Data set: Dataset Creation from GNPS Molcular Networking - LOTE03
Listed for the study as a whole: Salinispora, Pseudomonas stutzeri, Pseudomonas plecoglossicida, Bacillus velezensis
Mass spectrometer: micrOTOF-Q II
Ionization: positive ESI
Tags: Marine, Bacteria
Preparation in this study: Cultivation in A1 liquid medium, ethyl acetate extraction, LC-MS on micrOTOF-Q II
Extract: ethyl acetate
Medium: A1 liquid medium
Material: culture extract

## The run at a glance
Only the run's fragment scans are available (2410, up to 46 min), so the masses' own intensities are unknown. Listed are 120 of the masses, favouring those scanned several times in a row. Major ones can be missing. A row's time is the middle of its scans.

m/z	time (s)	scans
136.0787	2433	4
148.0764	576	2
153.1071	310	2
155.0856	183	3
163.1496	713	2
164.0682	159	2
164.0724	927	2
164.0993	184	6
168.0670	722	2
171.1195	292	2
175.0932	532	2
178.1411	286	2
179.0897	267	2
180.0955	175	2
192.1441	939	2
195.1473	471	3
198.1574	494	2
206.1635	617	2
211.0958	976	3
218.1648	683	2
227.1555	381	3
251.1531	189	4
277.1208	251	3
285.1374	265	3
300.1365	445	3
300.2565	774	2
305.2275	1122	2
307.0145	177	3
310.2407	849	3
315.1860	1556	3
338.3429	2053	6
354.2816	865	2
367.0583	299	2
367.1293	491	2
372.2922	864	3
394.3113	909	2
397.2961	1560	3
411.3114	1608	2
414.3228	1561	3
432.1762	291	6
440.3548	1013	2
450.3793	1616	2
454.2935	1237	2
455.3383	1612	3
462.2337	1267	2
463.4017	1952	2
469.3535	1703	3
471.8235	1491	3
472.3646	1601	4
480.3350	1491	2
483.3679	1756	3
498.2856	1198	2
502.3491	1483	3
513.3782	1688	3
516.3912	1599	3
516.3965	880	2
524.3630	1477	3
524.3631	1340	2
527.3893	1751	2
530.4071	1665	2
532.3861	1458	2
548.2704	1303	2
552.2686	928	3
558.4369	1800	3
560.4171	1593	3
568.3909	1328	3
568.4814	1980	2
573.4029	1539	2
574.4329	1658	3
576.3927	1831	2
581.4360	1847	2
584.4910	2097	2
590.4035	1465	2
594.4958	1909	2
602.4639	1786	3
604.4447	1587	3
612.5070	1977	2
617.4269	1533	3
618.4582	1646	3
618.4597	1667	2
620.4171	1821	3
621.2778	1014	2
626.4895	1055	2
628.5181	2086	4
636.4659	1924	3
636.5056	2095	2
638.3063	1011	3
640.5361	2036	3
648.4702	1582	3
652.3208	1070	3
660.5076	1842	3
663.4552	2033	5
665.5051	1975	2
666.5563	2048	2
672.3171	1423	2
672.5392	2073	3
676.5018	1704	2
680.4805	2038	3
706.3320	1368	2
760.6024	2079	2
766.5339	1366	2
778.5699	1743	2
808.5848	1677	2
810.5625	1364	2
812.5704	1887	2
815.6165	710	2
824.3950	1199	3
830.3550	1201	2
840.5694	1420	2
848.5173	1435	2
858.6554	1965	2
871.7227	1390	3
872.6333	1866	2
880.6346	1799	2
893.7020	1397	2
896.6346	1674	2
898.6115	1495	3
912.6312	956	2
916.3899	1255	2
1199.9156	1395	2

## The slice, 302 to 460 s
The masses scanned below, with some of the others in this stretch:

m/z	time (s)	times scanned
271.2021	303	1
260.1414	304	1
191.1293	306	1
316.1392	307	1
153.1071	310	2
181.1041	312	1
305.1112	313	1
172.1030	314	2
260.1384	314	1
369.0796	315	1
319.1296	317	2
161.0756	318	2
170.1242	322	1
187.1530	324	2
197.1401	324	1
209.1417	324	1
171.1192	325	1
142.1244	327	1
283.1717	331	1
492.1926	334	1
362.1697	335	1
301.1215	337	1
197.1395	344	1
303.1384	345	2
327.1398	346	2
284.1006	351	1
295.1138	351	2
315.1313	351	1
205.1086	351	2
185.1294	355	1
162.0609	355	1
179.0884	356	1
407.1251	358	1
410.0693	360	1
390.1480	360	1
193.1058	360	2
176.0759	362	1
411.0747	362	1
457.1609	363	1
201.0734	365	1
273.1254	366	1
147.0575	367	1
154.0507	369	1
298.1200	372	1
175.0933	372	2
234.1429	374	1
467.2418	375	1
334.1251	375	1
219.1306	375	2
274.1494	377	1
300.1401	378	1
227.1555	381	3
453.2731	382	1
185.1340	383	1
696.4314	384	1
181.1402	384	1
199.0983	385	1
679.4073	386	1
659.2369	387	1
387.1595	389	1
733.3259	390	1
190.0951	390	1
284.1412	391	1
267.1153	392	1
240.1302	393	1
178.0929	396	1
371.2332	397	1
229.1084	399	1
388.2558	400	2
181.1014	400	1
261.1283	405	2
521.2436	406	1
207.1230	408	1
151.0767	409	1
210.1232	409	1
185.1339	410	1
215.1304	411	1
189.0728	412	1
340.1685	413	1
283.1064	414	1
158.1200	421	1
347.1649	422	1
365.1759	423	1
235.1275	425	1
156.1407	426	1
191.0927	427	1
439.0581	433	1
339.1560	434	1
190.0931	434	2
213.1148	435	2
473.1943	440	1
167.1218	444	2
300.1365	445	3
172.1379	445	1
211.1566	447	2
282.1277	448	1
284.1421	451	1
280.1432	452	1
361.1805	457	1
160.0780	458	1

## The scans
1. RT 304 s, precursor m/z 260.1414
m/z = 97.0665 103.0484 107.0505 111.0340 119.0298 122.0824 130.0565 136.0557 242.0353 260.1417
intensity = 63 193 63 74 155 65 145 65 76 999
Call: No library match. No formula scored well. Low-mass fragments fit 103.0484 C3H7N2O2+, 97.0665 C6H9O+.

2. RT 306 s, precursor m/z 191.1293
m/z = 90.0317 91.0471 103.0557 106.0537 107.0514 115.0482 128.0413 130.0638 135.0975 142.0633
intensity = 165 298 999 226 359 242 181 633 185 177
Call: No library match. No formula scored well.

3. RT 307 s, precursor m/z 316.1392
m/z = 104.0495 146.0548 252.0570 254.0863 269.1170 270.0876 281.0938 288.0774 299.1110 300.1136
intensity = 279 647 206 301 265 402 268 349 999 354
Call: Tentative composition C15H18N5O3+. A better scan would help confirm this. (p = 0.58).
Peaks:
  104.0495 C7H6N+
  146.0548 C4H8N3O3+
  270.0876 C14H12N3O3+ (loss of CH6N2)
  299.1110 C15H15N4O3+ (loss of NH3)

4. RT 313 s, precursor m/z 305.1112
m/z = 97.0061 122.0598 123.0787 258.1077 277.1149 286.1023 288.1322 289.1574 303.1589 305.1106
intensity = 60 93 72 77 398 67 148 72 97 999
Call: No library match. No formula scored well. Neutral losses: CO to 277.1149.

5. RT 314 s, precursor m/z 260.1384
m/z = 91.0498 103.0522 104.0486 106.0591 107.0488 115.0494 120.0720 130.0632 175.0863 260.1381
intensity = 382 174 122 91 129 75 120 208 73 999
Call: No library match. No formula scored well.

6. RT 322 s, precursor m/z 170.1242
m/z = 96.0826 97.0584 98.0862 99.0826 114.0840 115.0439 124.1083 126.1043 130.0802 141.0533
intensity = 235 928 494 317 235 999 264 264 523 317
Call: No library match. No formula scored well.

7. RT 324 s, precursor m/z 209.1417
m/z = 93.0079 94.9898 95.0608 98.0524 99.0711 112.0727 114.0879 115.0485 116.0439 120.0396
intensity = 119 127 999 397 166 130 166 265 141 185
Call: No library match. No formula scored well.

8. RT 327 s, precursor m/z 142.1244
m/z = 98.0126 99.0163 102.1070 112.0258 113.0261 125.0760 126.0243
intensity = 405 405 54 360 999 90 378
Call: Tentative composition C8H16NO+. A better scan would help confirm this. Much of the strong signal is not assigned to this ion.

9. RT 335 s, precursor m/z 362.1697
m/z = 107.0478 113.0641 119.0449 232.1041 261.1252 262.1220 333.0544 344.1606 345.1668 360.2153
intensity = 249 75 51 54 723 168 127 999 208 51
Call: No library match. Candidate ion formulas, none certain: C19H22F2N3O2+, score 0.16. Neutral losses: H2O to 344.1606.

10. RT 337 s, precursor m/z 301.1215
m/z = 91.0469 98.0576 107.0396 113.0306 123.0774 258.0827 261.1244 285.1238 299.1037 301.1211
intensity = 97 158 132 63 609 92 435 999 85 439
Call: Tentative composition C19H18NaO2+.

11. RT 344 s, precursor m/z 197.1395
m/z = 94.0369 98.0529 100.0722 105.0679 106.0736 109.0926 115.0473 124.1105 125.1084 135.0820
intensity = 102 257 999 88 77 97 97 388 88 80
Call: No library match. No formula scored well. Low-mass fragments fit 125.1084 C7H13N2+.

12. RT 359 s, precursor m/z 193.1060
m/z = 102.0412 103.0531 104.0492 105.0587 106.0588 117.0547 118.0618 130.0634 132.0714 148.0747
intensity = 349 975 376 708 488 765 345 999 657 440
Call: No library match. No formula scored well. Neutral losses: C3H9NO2 to 102.0412.

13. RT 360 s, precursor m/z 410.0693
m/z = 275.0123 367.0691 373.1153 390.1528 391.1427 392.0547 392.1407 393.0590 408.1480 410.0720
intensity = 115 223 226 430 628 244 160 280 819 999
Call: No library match. No formula scored well. Neutral losses: H2O to 392.0547.

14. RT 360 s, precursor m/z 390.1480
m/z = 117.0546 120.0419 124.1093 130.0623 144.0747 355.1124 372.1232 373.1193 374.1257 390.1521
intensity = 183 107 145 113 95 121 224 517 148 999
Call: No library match. No formula scored well. Neutral losses: NH3 to 373.1193, H2O + NH3 to 355.1124. Low-mass fragments fit 117.0546 C5H9O3+.

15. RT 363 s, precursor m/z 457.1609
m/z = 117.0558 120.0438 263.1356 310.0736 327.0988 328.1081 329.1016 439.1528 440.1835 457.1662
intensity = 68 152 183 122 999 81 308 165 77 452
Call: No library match. Candidate ion formulas, none certain: C21H26N2NaO8+, score 0.34; C23H25N2O8+, score 0.16. Neutral losses: H2O to 439.1528.

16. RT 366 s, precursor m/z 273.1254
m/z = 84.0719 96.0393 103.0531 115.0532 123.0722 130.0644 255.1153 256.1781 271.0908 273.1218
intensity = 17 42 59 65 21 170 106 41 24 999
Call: Tentative composition C15H17N2O3+. (p = 0.58).
Peaks:
  103.0531 C8H7+
  115.0532 C9H7+
  130.0644 C9H8N+
  255.1153 C15H15N2O2+ (loss of H2O)
  273.1218 C15H17N2O3+ (precursor)

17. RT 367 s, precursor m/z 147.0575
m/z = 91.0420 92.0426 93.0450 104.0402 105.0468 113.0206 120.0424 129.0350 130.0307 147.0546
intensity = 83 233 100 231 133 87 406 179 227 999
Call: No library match. No formula scored well. Neutral losses: NH3 to 130.0307, C2H2O to 105.0468.

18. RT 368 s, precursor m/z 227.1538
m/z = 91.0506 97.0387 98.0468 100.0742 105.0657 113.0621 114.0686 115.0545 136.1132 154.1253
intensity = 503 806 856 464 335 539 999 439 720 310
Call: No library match. No formula scored well. Low-mass fragments fit 136.1132 C9H14N+.

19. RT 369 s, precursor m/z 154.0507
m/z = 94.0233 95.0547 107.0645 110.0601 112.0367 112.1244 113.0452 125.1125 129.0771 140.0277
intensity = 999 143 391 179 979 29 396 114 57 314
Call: Ion C7H8NO3+, likely [M+H]+ of C7H7NO3; structure open. Much of the strong signal is not assigned to this ion.

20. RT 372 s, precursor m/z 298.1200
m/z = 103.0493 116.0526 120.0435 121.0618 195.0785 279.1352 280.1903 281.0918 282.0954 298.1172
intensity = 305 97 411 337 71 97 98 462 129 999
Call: Ion C16H16N3O3+, likely [M+H]+ of C16H15N3O3; structure open. (p = 0.70).
Peaks:
  103.0493 C3H7N2O2+
  120.0435 C7H6NO+
  121.0618 C3H9N2O3+
  281.0918 C16H13N2O3+ (loss of NH3)
  298.1172 C16H16N3O3+ (precursor)

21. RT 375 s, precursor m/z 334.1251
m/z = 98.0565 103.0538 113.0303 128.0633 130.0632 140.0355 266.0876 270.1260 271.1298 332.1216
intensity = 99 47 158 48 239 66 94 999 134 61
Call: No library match. Candidate ion formulas, none certain: C16H20N3O3S+, score 0.17.

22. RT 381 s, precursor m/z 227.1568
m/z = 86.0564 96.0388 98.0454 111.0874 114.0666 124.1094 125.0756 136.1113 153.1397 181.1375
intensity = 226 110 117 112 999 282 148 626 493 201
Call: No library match. No formula scored well. Low-mass fragments fit 153.1397 C9H17N2+.

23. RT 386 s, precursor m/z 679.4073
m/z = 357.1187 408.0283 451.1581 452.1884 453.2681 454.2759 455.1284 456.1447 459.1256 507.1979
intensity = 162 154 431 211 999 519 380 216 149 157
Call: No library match. No formula scored well.

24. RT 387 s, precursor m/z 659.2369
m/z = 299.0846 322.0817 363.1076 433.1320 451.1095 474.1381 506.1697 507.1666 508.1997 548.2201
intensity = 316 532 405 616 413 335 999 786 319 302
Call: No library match. No formula scored well.

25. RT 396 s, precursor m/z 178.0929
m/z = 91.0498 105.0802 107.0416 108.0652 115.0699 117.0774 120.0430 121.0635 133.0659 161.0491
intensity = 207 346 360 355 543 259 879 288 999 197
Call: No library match. No formula scored well. Low-mass fragments fit 108.0652 C3H10NO3+.

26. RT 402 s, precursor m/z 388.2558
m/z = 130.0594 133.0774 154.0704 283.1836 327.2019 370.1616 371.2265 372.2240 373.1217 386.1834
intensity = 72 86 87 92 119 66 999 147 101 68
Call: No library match. No formula scored well. Neutral losses: NH3 to 371.2265.

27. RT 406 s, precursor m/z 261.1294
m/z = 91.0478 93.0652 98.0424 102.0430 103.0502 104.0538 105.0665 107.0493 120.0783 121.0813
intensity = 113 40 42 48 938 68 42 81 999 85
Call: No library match. Candidate ion formulas, none certain: C11H21N2O3S+, score 0.08.

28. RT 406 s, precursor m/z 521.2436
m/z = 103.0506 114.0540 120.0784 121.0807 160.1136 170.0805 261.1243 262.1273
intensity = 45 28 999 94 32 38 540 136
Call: The ion is C28H33N4O6+. (p = 0.98). Class: Carboxylic acids and derivatives.
Peaks:
  103.0506 C3H7N2O2+
  261.1243 C14H17N2O3+

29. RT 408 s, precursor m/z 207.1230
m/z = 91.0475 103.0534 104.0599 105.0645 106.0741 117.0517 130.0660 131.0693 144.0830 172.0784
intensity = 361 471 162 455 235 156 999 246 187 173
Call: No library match. No formula scored well.

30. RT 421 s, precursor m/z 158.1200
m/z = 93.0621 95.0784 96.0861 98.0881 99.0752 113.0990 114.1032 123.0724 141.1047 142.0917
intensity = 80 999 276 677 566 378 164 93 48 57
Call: Tentative composition C8H16NO2+. A better scan would help confirm this. Much of the strong signal is not assigned to this ion.

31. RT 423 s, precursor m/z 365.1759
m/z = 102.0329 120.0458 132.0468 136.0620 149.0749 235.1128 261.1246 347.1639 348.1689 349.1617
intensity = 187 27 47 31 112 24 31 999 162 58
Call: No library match. Candidate ion formulas, none certain: C15H29N2O6S+, score 0.44. Neutral losses: H2O to 347.1639.

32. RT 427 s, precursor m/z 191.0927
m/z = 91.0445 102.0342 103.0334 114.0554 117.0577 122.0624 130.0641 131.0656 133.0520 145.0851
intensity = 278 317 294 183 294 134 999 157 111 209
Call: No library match. Candidate ion formulas, none certain: C9H11N4O+, score 0.23. Neutral losses: CH2O2 to 145.0851.

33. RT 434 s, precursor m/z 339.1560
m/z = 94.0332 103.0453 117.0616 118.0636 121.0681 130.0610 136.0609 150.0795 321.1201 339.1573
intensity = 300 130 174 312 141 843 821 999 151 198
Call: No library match. Candidate ion formulas, none certain: C13H27N2O6S+, score 0.14.

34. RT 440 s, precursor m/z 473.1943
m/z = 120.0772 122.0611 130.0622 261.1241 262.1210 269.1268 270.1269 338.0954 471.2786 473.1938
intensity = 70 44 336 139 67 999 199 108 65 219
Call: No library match. Candidate ion formulas, none certain: C24H29N2O8+, score 0.51. Top candidate: [M+H]+ of C24H28N2O8. Assuming C24H29N2O8+: fragment formulas: 269.1268 C16H17N2O2+, 262.1210 C18H16NO+, 261.1241 C14H17N2O3+, 122.0611 C7H8NO+.

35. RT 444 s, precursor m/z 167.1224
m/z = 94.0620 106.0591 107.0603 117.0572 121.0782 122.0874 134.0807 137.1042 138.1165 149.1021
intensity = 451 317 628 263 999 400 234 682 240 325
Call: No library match. No formula scored well.

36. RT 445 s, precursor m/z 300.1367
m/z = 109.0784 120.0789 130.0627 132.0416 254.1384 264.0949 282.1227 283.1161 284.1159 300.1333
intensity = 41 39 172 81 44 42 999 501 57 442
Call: Ion C16H18N3O3+, likely [M+H]+ of C16H17N3O3; structure open. (p = 0.95).
Ranked candidates for C16H17N3O3 [M+H]+:
  O=C1C2CC3(O)c4ccccc4NC3N2C(=O)C2CCCN12 (0.48)
  other (0.52)
Peaks:
  132.0416 C3H6N3O3+
  282.1227 C16H16N3O2+ (loss of H2O)
  300.1333 C16H18N3O3+ (precursor)

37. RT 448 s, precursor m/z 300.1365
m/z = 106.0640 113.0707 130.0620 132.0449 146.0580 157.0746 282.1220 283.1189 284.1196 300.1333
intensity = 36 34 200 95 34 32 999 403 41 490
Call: Ion C16H18N3O3+, likely [M+H]+ of C16H17N3O3; structure open. (p = 0.97).
Ranked candidates for C16H17N3O3 [M+H]+:
  O=C1C2CC3(O)c4ccccc4NC3N2C(=O)C2CCCN12 (0.48)
  other (0.52)
Peaks:
  130.0620 C4H8N3O2+
  132.0449 C8H6NO+
  282.1220 C16H16N3O2+ (loss of H2O)
  300.1333 C16H18N3O3+ (precursor)

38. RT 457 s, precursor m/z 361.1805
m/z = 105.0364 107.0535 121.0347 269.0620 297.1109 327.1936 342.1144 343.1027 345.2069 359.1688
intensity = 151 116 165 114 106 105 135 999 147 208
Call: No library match. No formula scored well. Neutral losses: H2S to 327.1936.

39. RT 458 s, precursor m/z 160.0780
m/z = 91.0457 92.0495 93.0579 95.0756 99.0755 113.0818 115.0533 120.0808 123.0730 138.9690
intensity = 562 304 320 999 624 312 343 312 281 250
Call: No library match. No formula scored well.

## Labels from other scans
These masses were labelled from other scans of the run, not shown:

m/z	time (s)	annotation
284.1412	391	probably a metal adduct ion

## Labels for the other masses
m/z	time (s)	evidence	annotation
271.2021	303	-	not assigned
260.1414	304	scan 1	not assigned
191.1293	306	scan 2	not assigned
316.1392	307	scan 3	tentatively C15H18N5O3+
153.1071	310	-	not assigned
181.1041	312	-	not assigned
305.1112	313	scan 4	not assigned
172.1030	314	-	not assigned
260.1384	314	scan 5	not assigned
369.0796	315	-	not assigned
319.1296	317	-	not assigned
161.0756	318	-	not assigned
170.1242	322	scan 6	not assigned
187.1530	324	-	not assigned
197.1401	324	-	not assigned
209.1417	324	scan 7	not assigned
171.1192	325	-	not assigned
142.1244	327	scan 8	tentatively C8H16NO+ (the spectrum may be mixed)
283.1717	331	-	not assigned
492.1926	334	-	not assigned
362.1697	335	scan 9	not assigned
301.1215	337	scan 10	tentatively C19H18NaO2+
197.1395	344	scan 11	not assigned
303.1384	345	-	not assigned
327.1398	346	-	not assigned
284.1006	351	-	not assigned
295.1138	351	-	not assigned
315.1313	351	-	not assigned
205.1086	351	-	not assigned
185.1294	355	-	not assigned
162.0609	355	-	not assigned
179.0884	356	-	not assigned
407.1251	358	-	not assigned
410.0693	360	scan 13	not assigned
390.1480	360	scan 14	not assigned
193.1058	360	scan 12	not assigned
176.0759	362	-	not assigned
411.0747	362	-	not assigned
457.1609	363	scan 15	not assigned
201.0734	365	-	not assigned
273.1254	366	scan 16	tentatively C15H17N2O3+
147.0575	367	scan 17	not assigned
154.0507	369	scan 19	probably C7H7NO3 [M+H]+ (the spectrum may be mixed)
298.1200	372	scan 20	probably C16H15N3O3 [M+H]+
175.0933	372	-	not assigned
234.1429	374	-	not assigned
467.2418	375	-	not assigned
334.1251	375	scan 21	not assigned
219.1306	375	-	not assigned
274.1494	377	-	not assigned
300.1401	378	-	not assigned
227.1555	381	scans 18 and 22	not assigned
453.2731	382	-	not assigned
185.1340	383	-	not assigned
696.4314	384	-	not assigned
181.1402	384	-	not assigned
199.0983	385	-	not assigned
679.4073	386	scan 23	not assigned
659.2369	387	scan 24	not assigned
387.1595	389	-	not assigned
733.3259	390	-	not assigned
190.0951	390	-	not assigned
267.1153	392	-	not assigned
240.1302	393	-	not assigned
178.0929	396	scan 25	not assigned
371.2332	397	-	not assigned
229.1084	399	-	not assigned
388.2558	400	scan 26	not assigned
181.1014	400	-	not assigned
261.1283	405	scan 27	not assigned
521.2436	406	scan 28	C28H33N4O6+
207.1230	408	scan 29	not assigned
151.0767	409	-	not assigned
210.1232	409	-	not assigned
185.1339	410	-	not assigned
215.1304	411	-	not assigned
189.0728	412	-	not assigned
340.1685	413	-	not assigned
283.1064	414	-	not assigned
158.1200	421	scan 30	tentatively C8H16NO2+ (the spectrum may be mixed)
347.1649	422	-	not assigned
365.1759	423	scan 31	not assigned
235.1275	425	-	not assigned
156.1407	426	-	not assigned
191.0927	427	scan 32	not assigned
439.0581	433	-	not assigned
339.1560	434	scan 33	not assigned
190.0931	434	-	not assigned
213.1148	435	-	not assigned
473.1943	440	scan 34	not assigned
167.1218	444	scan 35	not assigned
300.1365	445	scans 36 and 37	probably C16H17N3O3 [M+H]+
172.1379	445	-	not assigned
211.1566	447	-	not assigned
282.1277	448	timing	probably [M+H-H2O]+ of the molecule that gives 300.1365 (C16H17N3O3)
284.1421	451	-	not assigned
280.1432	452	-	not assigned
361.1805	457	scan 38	not assigned
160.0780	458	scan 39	not assigned

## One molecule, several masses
- At 445 s, 2 masses probably come from one molecule, C16H17N3O3: 300.1365 [M+H]+ and 282.1277 [M+H-H2O]+.